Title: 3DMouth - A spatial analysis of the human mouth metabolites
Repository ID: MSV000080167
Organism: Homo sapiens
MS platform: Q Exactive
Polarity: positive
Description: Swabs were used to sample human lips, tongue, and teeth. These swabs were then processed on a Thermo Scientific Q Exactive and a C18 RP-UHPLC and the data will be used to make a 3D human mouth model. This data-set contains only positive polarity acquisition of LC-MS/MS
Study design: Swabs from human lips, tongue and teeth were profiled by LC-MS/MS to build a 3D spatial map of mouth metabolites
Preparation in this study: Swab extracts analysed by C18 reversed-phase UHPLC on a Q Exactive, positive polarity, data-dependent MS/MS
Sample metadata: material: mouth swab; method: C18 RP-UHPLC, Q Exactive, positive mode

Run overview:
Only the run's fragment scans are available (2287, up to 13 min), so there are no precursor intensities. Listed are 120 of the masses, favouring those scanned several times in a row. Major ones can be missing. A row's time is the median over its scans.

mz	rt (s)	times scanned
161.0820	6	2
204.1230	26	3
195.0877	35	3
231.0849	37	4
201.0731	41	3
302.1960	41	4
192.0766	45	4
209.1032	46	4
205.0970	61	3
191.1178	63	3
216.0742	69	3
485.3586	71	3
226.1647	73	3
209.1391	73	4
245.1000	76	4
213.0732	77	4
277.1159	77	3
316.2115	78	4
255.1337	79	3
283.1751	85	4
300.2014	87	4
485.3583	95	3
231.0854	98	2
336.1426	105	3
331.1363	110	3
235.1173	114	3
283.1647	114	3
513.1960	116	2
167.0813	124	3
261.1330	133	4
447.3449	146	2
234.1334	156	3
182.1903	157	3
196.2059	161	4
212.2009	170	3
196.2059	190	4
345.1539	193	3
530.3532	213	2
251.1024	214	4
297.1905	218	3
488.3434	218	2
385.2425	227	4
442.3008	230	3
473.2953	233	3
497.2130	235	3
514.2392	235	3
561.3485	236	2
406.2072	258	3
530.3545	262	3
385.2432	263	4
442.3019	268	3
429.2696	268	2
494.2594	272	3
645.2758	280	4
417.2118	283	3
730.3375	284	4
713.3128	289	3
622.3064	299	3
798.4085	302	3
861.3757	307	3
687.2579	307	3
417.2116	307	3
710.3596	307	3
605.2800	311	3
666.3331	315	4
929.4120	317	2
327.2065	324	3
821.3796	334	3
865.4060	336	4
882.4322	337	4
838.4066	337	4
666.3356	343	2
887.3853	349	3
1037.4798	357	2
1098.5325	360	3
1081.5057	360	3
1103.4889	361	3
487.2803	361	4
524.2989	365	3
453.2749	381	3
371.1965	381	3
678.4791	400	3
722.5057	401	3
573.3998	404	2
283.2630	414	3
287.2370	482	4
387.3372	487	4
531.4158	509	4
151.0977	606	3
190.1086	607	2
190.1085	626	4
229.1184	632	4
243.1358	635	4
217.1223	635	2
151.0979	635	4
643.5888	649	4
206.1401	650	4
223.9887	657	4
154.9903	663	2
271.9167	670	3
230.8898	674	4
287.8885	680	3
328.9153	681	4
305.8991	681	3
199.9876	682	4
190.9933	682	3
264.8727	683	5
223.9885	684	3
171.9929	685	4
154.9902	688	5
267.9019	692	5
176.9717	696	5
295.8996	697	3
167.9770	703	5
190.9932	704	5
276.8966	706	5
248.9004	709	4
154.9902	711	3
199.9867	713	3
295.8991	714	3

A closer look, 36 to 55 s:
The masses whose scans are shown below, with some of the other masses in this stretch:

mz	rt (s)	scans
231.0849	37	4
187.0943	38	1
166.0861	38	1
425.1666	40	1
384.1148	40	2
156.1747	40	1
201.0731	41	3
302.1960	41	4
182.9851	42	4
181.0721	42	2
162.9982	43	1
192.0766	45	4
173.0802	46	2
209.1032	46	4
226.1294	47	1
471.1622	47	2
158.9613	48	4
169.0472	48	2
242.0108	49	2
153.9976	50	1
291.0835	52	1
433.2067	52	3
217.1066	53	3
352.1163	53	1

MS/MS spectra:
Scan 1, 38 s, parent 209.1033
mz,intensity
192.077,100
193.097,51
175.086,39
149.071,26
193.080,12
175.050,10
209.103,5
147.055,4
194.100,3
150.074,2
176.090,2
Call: C9H13N4O2+; most likely C9H12N4O2 as [M+H]+. No structure assigned.
Peak formulas, by exact mass: 149.071 C8H9N2O+ (CH4N2O lost) | 192.077 C9H10N3O2+ (NH3 lost) | 209.103 C9H13N4O2+ (precursor)
Candidates for C9H12N4O2 [M+H]+, with the chance of each: [3-(carbamoylamino)-4-methylphenyl]urea, Cc1ccc(NC(N)=O)cc1NC(N)=O: 41% | [3-(carbamoylamino)-2-methylphenyl]urea, Cc1c(NC(N)=O)cccc1NC(N)=O: 3% | not listed: 56%

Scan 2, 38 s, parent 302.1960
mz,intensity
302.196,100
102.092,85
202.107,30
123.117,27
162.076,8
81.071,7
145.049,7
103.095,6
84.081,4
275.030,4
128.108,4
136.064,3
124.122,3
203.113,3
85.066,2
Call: Tentatively CC1(C)CC(OC(=O)CCC(=O)O)CC(C)(C)N1CCO or a related isomer (C15H27NO5, [M+H]+).
Peak formulas, by exact mass: 84.081 C5H10N+ | 102.092 C5H12NO+ | 123.117 C9H15+ | 128.108 C7H14NO+ | 145.049 C6H9O4+ | 162.076 C6H12NO4+ | 202.107 C9H16NO4+ | 302.196 C15H28NO5+ (precursor)

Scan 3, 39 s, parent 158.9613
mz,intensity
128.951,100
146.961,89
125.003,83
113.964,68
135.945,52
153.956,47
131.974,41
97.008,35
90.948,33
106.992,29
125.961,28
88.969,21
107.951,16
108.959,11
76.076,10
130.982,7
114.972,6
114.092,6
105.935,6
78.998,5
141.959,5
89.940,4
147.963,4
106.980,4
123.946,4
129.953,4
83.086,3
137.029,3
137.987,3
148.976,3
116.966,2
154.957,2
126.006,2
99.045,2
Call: Likely salt cluster ion.

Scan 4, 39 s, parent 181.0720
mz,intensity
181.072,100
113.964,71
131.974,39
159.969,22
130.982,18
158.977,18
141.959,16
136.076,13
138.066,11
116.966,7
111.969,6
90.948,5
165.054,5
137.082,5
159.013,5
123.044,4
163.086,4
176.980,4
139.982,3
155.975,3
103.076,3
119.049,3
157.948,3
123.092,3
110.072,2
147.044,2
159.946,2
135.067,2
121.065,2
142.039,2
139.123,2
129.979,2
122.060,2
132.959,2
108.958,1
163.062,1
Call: C7H9N4O2+; most likely C7H8N4O2 as [M+H]+. No structure assigned. Much of the strong signal is not assigned to this ion.

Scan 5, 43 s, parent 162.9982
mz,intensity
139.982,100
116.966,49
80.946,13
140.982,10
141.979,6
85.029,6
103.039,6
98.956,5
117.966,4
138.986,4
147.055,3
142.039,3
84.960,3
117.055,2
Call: Likely inorganic or metal-containing ion.

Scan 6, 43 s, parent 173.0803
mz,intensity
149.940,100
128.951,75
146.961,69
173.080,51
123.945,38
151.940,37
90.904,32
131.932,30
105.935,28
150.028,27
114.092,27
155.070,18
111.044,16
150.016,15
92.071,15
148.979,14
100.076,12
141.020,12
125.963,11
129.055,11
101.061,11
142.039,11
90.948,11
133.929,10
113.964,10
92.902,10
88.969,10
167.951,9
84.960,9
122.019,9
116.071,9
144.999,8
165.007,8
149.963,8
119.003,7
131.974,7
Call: Ion formula probably C8H13O4+. A better scan would help confirm this. Much of the strong signal is not assigned to this ion.

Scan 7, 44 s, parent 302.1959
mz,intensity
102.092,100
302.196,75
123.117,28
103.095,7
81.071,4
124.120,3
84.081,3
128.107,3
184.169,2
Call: [M+H]+ of C15H27NO5; best candidate, uncertain: CC1(C)CC(OC(=O)CCC(=O)O)CC(C)(C)N1CCO.
Peak formulas, by exact mass: 102.092 C5H12NO+ | 123.117 C9H15+ | 302.196 C15H28NO5+ (precursor)
Candidates for C15H27NO5 [M+H]+, with the chance of each: CC1(C)CC(OC(=O)CCC(=O)O)CC(C)(C)N1CCO: 66% | CC1(C)CC(O)CC(C)(C)N1CCOC(=O)CCC(=O)O: 5% | CCON1C(C)(C)CC(OC(=O)CCC(=O)O)CC1(C)C: 4% | CC(O)N1C(C)(C)CC(OC(=O)CCC(=O)O)CC1(C)C: 3% | not listed: 22%

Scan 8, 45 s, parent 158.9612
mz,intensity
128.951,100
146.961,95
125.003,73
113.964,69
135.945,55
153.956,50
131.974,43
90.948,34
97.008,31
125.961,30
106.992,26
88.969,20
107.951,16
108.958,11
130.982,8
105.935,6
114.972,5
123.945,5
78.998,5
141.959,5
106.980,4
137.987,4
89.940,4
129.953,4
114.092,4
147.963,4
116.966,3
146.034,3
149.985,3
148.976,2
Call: Likely inorganic or metal-containing ion.

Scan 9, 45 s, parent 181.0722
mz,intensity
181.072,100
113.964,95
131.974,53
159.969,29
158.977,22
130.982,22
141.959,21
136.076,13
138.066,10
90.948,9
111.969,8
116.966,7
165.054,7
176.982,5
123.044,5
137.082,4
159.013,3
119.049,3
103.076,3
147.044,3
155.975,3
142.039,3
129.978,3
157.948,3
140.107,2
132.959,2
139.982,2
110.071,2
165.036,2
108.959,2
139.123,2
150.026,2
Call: C7H9N4O2+; most likely C7H8N4O2 as [M+H]+. No structure assigned. Much of the strong signal is not assigned to this ion.

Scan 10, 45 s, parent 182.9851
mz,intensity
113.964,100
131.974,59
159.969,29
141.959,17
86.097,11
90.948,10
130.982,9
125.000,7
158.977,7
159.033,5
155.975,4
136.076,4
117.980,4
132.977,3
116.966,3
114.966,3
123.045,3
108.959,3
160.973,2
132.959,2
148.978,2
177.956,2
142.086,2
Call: Likely inorganic or metal-containing ion.

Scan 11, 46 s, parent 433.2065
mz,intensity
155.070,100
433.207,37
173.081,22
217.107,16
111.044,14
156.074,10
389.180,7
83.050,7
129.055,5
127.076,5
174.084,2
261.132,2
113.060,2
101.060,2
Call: [M+H]+ of C20H32O10; best candidate, uncertain: 1,4,7,14,17,20-hexaoxacyclohexacosane-8,13,21,26-tetrone, O=C1CCCCC(=O)OCCOCCOC(=O)CCCCC(=O)OCCOCCO1. Likely class: Carboxylic acids and derivatives.
Peak formulas, by exact mass: 83.050 C5H7O+ | 111.044 C6H7O2+ | 127.076 C7H11O2+ | 129.055 C6H9O3+ | 173.081 C8H13O4+ | 217.107 C10H17O5+ | 389.180 C18H29O9+ (C2H4O lost) | 433.207 C20H33O10+ (precursor)
Candidates for C20H32O10 [M+H]+, with the chance of each: 1,4,7,14,17,20-hexaoxacyclohexacosane-8,13,21,26-tetrone, O=C1CCCCC(=O)OCCOCCOC(=O)CCCCC(=O)OCCOCCO1: 67% | not listed: 33%

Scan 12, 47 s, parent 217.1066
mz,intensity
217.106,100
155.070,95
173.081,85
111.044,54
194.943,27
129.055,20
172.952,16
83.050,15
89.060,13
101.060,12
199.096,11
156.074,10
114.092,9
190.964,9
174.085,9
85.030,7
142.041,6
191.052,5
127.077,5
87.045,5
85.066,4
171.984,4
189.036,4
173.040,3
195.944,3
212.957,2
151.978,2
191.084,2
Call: [M+H]+ of C10H16O5; best candidate, uncertain: Lactone G (AA-DEG), O=C1CCCCC(=O)OCCOCCO1.
Peak formulas, by exact mass: 83.050 C5H7O+ | 87.045 C4H7O2+ | 89.060 C4H9O2+ | 101.060 C5H9O2+ | 111.044 C6H7O2+ | 129.055 C6H9O3+ (C4H8O2 lost) | 173.081 C8H13O4+ (C2H4O lost) | 199.096 C10H15O4+ (H2O lost) | 217.106 C10H17O5+ (precursor)
Candidates for C10H16O5 [M+H]+, with the chance of each: Lactone G (AA-DEG), O=C1CCCCC(=O)OCCOCCO1: 61% | not listed: 39%

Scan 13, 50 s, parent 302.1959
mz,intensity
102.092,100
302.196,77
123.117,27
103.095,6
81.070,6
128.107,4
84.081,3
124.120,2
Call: [M+H]+ of C15H27NO5; best candidate, uncertain: CC1(C)CC(OC(=O)CCC(=O)O)CC(C)(C)N1CCO.
Peak formulas, by exact mass: 81.070 C6H9+ | 102.092 C5H12NO+ | 123.117 C9H15+ | 302.196 C15H28NO5+ (precursor)
Candidates for C15H27NO5 [M+H]+, with the chance of each: CC1(C)CC(OC(=O)CCC(=O)O)CC(C)(C)N1CCO: 66% | CC1(C)CC(O)CC(C)(C)N1CCOC(=O)CCC(=O)O: 5% | CCON1C(C)(C)CC(OC(=O)CCC(=O)O)CC1(C)C: 4% | CC(O)N1C(C)(C)CC(OC(=O)CCC(=O)O)CC1(C)C: 3% | not listed: 22%

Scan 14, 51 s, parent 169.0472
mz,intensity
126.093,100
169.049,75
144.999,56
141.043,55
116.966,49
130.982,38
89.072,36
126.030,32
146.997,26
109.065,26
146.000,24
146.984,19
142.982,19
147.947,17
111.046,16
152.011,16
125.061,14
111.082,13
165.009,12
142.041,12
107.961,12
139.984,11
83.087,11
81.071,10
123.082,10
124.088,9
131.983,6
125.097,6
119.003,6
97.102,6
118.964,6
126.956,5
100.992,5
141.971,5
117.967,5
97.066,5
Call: No annotation.

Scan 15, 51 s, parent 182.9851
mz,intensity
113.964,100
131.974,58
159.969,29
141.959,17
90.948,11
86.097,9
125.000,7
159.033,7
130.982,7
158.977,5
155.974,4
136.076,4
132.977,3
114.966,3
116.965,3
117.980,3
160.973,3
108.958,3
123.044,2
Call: Likely inorganic or metal-containing ion.

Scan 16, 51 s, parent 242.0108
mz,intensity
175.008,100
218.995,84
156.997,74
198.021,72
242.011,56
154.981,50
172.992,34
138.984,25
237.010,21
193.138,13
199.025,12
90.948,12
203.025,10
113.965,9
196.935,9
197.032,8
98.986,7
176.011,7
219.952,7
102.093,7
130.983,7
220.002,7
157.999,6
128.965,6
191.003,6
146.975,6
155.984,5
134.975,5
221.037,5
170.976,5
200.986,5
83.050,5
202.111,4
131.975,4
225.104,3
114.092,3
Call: Likely iron adduct ion: FeC8H12NO4+.

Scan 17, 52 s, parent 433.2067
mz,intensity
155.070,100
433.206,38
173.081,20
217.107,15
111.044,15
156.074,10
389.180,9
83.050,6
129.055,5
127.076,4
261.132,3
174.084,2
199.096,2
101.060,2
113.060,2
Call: [M+H]+ of C20H32O10; best candidate, uncertain: 1,4,7,14,17,20-hexaoxacyclohexacosane-8,13,21,26-tetrone, O=C1CCCCC(=O)OCCOCCOC(=O)CCCCC(=O)OCCOCCO1. Likely class: Carboxylic acids and derivatives.
Peak formulas, by exact mass: 83.050 C5H7O+ | 111.044 C6H7O2+ | 129.055 C6H9O3+ | 173.081 C8H13O4+ | 217.107 C10H17O5+ | 389.180 C18H29O9+ (C2H4O lost) | 433.206 C20H33O10+ (precursor)
Candidates for C20H32O10 [M+H]+, with the chance of each: 1,4,7,14,17,20-hexaoxacyclohexacosane-8,13,21,26-tetrone, O=C1CCCCC(=O)OCCOCCOC(=O)CCCCC(=O)OCCOCCO1: 67% | not listed: 33%

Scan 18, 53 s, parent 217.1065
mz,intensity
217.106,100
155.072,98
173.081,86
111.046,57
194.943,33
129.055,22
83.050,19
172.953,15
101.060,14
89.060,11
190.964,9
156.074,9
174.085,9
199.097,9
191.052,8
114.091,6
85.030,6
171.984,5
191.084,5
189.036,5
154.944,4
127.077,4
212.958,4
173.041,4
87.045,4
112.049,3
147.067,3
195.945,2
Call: Fragments with one fitting formula: 101.060 C5H9O2+, 89.060 C4H9O2+, 83.050 C5H7O+.

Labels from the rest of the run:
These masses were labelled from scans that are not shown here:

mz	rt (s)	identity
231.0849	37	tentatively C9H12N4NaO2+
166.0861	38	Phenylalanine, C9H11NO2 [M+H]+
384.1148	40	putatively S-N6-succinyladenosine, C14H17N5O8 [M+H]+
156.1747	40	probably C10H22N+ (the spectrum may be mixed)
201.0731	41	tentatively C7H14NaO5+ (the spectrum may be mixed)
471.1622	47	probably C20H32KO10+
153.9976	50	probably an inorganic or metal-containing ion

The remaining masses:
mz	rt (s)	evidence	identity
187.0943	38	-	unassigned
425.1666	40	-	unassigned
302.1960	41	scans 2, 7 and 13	tentatively CC1(C)CC(OC(=O)CCC(=O)O)CC(C)(C)N1CCO or an isomer, C15H27NO5 [M+H]+, usually a lab contaminant
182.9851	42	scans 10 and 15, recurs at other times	probably an inorganic or metal-containing ion (perhaps background, or a peak's tail)
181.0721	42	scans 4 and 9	probably C7H8N4O2 [M+H]+ (the spectrum may be mixed)
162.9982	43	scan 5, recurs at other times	probably an inorganic or metal-containing ion (perhaps background, or a peak's tail)
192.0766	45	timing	probably [M+H-NH3]+ of the molecule that gives 209.1032 (C9H12N4O2)
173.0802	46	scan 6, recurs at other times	tentatively C8H13O4+ (the spectrum may be mixed) (perhaps background, or a peak's tail)
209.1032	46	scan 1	probably C9H12N4O2 [M+H]+
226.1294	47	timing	probably [M+NH4]+ of the molecule that gives 209.1032 (C9H12N4O2)
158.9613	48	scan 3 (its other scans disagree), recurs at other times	probably a salt cluster ion (perhaps background, or a peak's tail)
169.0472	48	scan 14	unassigned
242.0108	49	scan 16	probably an iron adduct ion
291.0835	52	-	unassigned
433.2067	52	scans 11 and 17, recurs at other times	tentatively 1,4,7,14,17,20-hexaoxacyclohexacosane-8,13,21,26-tetrone, C20H32O10 [M+H]+, usually a lab contaminant (perhaps background, or a peak's tail)
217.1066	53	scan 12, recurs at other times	tentatively Lactone G (AA-DEG), C10H16O5 [M+H]+, usually a lab contaminant (perhaps background, or a peak's tail)
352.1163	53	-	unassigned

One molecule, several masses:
- At 46 s, 3 masses probably come from one molecule, C9H12N4O2: 209.1032 [M+H]+, 226.1294 [M+NH4]+ and 192.0766 [M+H-NH3]+.